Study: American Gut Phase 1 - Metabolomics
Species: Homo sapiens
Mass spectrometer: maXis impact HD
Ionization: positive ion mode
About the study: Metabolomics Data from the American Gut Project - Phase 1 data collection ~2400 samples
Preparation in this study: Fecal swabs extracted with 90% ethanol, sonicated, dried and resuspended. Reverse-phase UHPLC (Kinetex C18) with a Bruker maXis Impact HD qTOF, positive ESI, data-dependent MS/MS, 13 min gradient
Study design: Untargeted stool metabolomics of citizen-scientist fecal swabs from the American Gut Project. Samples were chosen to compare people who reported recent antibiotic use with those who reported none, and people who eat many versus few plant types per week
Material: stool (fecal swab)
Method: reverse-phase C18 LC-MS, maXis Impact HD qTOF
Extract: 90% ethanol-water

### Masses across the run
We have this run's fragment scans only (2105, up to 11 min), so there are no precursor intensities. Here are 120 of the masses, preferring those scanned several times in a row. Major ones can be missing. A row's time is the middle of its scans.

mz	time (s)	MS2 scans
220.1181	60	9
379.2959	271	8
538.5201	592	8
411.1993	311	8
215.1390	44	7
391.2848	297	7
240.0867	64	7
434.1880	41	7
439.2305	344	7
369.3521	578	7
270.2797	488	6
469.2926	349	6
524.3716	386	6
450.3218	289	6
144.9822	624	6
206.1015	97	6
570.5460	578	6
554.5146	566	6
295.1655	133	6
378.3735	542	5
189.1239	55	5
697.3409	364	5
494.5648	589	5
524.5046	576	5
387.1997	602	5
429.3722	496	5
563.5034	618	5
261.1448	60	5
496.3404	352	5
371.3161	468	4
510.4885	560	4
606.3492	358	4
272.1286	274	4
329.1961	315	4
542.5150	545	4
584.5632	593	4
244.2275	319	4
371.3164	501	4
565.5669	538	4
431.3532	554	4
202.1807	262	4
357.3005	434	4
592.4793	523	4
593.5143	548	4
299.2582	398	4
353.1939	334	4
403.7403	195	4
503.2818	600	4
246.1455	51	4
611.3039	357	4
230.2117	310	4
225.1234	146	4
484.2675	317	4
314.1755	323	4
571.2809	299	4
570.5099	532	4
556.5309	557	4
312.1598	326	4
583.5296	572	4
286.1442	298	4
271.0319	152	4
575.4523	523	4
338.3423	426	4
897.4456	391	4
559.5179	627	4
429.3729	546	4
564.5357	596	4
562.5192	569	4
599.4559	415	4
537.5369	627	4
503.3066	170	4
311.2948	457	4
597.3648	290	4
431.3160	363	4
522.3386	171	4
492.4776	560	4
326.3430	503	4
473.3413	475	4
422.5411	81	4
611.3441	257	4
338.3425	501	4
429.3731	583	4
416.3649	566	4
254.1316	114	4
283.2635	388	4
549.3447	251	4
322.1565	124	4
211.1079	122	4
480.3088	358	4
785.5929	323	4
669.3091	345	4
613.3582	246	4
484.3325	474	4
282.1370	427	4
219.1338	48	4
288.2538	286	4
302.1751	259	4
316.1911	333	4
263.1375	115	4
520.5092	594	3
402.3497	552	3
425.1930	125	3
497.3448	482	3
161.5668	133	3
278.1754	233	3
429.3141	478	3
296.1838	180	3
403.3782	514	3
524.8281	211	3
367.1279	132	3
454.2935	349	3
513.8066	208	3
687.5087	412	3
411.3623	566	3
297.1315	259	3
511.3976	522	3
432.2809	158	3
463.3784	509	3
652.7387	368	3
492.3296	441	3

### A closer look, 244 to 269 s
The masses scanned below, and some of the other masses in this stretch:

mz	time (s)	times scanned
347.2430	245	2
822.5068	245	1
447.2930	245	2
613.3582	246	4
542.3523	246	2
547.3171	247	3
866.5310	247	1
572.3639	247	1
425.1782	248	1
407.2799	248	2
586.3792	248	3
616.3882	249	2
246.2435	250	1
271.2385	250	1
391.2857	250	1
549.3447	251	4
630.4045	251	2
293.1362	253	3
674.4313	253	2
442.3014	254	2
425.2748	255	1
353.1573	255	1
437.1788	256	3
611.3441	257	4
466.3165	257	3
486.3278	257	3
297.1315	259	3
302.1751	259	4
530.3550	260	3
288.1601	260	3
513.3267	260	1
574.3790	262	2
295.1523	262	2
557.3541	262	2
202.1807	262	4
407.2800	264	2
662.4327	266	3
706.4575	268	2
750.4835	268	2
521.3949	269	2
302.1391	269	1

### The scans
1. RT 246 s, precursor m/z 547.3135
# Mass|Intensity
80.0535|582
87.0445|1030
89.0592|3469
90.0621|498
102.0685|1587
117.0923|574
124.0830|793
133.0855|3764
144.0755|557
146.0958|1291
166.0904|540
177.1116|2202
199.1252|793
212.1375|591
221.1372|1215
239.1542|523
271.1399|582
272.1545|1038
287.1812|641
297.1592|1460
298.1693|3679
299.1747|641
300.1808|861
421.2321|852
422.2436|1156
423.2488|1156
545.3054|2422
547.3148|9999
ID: Best ion formula, uncertain: C27H47O11+. This scan alone may not settle the call.

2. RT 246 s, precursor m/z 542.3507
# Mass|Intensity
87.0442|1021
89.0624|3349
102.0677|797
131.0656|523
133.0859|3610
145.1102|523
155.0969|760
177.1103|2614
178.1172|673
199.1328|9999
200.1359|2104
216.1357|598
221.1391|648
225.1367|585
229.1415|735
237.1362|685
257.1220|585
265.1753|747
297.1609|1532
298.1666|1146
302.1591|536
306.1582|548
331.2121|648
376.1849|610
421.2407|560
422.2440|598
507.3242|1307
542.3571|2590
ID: Fragments with one fitting formula: 133.0859 C6H13O3+, 87.0442 C4H7O2+. Possible markers: 133.0859 (polyethylene glycol unit).

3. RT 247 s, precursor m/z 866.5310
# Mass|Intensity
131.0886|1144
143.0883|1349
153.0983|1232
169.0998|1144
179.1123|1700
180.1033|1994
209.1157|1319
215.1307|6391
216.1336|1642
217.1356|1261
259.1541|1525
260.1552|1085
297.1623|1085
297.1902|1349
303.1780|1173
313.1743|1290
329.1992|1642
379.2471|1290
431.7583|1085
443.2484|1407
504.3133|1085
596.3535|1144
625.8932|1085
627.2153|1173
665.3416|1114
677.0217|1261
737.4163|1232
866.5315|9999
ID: The ion is C39H80NO19+. This scan alone may not settle the call.

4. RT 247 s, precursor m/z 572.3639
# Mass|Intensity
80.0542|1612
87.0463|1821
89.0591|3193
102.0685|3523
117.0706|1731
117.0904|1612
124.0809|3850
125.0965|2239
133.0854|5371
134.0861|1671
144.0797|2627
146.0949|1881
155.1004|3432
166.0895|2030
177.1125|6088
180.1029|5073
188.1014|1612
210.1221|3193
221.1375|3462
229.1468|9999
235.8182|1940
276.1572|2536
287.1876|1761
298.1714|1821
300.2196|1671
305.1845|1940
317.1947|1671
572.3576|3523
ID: Best ion formula, uncertain: C26H54NO12+. Confidence 0.53.
Annotated peaks: 298.1714 C23H22+• | 287.1876 C18H25NO2+• | 229.1468 C15H19NO+• | 180.1029 C10H14NO2+ | 177.1125 C8H17O4+ | 133.0854 C6H13O3+ | 125.0965 C8H13O+ | 117.0904 C6H13O2+ | 117.0706 C9H9+ | 89.0591 C4H9O2+

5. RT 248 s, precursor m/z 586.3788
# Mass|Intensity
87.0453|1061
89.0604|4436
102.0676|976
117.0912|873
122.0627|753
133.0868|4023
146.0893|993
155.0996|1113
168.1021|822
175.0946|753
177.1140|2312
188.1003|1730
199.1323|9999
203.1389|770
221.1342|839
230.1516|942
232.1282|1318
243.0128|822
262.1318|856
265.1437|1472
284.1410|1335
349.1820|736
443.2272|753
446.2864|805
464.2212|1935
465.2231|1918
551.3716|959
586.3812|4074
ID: C27H56NO12+; most likely C27H52O12 as [M+NH4]+. No structure assigned. This scan alone may not settle the call. Confidence 0.73.
Annotated peaks: 586.3812 precursor | 284.1410 C18H20O3+• | 265.1437 C15H21O4+ | 199.1323 C11H19O3+ | 168.1021 C9H14NO2+ | 133.0868 C6H13O3+ | 117.0912 C6H13O2+ | 89.0604 C4H9O2+

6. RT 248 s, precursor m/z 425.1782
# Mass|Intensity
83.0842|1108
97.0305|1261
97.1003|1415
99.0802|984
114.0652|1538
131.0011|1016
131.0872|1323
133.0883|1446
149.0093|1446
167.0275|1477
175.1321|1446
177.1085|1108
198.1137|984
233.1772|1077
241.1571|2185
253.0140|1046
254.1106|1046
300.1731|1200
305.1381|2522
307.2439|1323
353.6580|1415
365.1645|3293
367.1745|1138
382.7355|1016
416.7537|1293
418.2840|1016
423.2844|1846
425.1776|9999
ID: Best ion formula, uncertain: C19H30NaO9+. This scan alone may not settle the call.

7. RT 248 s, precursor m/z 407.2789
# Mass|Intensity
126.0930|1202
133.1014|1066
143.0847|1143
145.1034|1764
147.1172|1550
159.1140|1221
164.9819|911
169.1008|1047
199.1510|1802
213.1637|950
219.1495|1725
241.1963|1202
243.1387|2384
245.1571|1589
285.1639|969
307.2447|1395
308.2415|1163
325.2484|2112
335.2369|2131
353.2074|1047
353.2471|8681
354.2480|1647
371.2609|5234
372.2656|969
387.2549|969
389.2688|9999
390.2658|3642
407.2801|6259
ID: The ion is C24H39O5+. This scan alone may not settle the call.

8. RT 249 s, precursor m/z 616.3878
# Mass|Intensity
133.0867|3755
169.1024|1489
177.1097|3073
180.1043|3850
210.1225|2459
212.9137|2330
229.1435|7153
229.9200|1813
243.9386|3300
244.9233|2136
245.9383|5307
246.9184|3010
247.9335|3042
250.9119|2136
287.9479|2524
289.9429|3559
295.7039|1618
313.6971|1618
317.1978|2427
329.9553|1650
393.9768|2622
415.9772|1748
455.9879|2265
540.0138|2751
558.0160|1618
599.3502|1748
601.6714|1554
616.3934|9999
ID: Best ion formula, uncertain: C28H58NO13+. This scan alone may not settle the call. Much of the strong signal is not assigned to this ion.

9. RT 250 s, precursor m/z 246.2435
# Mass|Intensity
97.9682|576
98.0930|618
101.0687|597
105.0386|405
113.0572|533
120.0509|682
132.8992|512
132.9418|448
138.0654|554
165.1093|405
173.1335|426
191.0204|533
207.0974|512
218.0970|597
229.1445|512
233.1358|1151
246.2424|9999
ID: Best ion formula, uncertain: C14H32NO2+. This scan alone may not settle the call.

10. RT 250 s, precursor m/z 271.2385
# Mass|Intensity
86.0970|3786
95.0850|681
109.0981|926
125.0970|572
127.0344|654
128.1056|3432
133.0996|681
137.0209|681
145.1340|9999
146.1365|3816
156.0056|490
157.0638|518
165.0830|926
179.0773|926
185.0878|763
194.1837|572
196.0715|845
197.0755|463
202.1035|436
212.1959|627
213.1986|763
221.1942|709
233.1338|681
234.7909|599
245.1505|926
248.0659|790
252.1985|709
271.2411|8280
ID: Fragments with one fitting formula: 145.1340 C7H17N2O+, 125.0970 C8H13O+, 95.0850 C7H11+, 86.0970 C5H12N+. Possible markers: 86.0970 (leucine or isoleucine immonium).

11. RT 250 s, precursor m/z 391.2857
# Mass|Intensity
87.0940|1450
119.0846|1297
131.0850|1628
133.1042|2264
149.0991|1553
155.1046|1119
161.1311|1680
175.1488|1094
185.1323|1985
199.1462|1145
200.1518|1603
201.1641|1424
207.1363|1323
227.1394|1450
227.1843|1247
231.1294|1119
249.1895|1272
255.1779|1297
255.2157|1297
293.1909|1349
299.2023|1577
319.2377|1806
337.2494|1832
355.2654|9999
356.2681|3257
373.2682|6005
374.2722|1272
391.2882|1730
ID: The ion is C24H39O4+.

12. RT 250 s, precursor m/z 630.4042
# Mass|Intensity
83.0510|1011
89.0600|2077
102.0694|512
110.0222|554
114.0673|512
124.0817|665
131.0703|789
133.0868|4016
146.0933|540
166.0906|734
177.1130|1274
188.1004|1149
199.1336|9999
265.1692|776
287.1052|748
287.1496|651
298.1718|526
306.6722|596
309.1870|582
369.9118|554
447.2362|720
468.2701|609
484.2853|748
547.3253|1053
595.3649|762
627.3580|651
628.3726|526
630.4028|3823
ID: C29H60NO13+; most likely C29H56O13 as [M+NH4]+. No structure assigned. This scan alone may not settle the call. Confidence 0.75.
Annotated peaks: 630.4028 precursor | 287.1496 C14H23O6+ | 199.1336 C11H19O3+ | 177.1130 C8H17O4+ | 133.0868 C6H13O3+ | 131.0703 C6H11O3+ | 89.0600 C4H9O2+

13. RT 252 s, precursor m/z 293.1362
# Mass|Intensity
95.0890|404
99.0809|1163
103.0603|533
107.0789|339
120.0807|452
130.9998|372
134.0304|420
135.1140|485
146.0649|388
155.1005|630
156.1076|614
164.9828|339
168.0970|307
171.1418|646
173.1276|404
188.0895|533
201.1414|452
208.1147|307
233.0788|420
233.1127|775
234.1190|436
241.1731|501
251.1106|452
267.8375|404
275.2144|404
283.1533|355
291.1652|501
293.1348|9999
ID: Fragments with one fitting formula: 120.0807 C8H10N+, 99.0809 C6H11O+. Possible markers: 120.0807 (phenylalanine immonium).

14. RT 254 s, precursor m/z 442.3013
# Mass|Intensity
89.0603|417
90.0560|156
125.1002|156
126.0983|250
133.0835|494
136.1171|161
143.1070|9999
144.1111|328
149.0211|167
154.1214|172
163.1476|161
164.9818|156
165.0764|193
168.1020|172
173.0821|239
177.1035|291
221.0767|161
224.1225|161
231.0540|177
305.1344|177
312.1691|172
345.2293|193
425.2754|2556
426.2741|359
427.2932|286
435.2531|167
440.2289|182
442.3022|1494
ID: [M+NH4]+ of C20H40O9, probably CCCCCC(=O)OCCOCCOCCOCCOCCOCCOCCO. Confidence 0.72.
Chance of each structure for C20H40O9 [M+NH4]+: CCCCCC(=O)OCCOCCOCCOCCOCCOCCOCCO, p=72% | something else, p=28%
Annotated peaks: 442.3022 precursor | 425.2754 C20H41O9+ loss of NH3 | 143.1070 C8H15O2+ (*CCOC(=O)CCCCC) | 89.0603 C4H9O2+ (*CCOCCO)

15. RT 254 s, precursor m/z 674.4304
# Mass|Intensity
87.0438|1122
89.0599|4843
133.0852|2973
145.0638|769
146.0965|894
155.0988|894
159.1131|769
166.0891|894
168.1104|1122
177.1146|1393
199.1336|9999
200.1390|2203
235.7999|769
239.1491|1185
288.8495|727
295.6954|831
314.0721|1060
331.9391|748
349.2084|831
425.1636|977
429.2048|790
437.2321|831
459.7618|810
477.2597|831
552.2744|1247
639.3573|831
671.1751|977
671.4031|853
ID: Best ion formula, uncertain: C31H64NO14+. This scan alone may not settle the call. Confidence 0.76.
Annotated peaks: 314.0721 C9H16NO11+ | 239.1491 C10H23O6+ | 199.1336 C11H19O3+ | 177.1146 C11H15NO+• | 133.0852 C6H13O3+ | 89.0599 C4H9O2+ | 87.0438 C4H7O2+

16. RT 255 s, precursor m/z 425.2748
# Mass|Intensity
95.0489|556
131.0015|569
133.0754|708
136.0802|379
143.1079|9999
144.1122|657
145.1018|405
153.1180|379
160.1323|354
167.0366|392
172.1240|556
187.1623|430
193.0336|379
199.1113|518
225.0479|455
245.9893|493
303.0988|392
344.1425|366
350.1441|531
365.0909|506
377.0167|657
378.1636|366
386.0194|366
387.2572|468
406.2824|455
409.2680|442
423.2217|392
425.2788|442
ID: Comes out with scan 14, and the two masses fit one molecule, C20H40O9, as [M+NH4]+ there and [M+H]+ here. So this ion is probably C20H41O9+.
Annotated peaks: 425.2788 precursor | 199.1113 C14H15O+ | 145.1018 C11H13+ | 143.1079 C8H15O2+ | 95.0489 C6H7O+

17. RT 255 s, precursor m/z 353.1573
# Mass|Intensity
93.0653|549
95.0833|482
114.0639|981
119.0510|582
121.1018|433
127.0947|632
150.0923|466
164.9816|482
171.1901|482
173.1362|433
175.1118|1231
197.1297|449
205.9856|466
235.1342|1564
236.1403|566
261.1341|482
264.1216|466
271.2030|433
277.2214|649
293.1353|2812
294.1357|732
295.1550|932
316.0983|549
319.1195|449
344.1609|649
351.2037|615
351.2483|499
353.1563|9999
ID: Best ion formula, uncertain: C16H26NaO7+.

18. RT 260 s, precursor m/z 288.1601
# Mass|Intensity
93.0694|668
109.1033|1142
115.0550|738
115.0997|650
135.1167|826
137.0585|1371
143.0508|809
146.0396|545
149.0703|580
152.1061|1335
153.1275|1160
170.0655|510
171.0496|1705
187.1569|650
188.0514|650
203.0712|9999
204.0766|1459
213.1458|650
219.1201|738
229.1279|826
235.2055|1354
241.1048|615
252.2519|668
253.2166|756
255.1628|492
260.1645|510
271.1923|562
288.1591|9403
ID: The ion is C17H22NO3+. Confidence 0.93.
Annotated peaks: 288.1591 precursor | 260.1645 C16H22NO2+ loss of CO | 203.0712 C12H11O3+ loss of C5H11N | 153.1275 C10H17O+ loss of C7H5NO2 | 135.1167 C10H15+ loss of C7H7NO3 | 115.0550 C9H7+ loss of C8H15NO3 | 93.0694 C7H9+ loss of C10H13NO3

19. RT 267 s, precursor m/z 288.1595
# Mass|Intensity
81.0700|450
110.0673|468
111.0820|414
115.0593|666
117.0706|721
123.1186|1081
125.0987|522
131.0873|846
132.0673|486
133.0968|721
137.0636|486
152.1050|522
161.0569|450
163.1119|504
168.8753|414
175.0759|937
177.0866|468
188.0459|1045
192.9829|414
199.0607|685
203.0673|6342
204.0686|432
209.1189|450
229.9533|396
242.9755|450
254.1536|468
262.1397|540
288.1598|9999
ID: The ion is C17H22NO3+.

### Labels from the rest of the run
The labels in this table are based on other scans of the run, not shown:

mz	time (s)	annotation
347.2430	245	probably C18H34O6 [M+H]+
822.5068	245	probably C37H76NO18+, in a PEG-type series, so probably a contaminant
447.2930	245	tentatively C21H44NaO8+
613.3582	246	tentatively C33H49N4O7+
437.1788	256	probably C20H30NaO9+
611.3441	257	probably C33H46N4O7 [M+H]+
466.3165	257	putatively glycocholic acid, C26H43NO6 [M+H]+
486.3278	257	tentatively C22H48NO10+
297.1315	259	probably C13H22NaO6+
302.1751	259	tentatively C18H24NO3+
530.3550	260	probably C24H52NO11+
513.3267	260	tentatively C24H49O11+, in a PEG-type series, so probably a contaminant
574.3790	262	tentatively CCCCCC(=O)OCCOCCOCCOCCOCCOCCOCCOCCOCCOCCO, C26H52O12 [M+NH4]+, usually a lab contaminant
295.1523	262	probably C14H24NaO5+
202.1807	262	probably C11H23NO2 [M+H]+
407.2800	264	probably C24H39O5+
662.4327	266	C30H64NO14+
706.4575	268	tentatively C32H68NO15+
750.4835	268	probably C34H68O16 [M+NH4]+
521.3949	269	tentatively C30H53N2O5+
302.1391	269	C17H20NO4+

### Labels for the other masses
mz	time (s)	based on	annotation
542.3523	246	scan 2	unassigned
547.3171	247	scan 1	tentatively C27H47O11+
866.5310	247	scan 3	probably C39H80NO19+, in a PEG-type series, so probably a contaminant
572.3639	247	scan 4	tentatively C26H54NO12+
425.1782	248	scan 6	tentatively C19H30NaO9+
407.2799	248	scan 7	probably C24H39O5+
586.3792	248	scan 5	probably C27H52O12 [M+NH4]+
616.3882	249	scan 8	tentatively C28H58NO13+ (the spectrum may be mixed)
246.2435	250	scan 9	tentatively C14H32NO2+
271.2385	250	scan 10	unassigned
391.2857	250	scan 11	probably C24H39O4+
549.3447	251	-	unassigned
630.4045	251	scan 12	probably C29H56O13 [M+NH4]+
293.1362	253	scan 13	unassigned
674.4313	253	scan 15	tentatively C31H64NO14+
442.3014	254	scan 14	likely CCCCCC(=O)OCCOCCOCCOCCOCCOCCOCCO, C20H40O9 [M+NH4]+, usually a lab contaminant
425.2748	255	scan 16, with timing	probably [M+H]+ of the molecule that gives 442.3014 (likely CCCCCC(=O)OCCOCCOCCOCCOCCOCCOCCO), usually a lab contaminant
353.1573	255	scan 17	tentatively C16H26NaO7+
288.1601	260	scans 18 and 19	C17H22NO3+
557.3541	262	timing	probably [M+H]+ of the molecule that gives 574.3790 (tentatively CCCCCC(=O)OCCOCCOCCOCCOCCOCCOCCOCCOCCOCCO), usually a lab contaminant

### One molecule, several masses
- At 254 s, 2 masses probably come from one molecule, likely CCCCCC(=O)OCCOCCOCCOCCOCCOCCOCCO (C20H40O9), usually a lab contaminant: 442.3014 [M+NH4]+ and 425.2748 [M+H]+.
- At 262 s, 2 masses probably come from one molecule, tentatively CCCCCC(=O)OCCOCCOCCOCCOCCOCCOCCOCCOCCOCCO (C26H52O12), usually a lab contaminant: 574.3790 [M+NH4]+ and 557.3541 [M+H]+.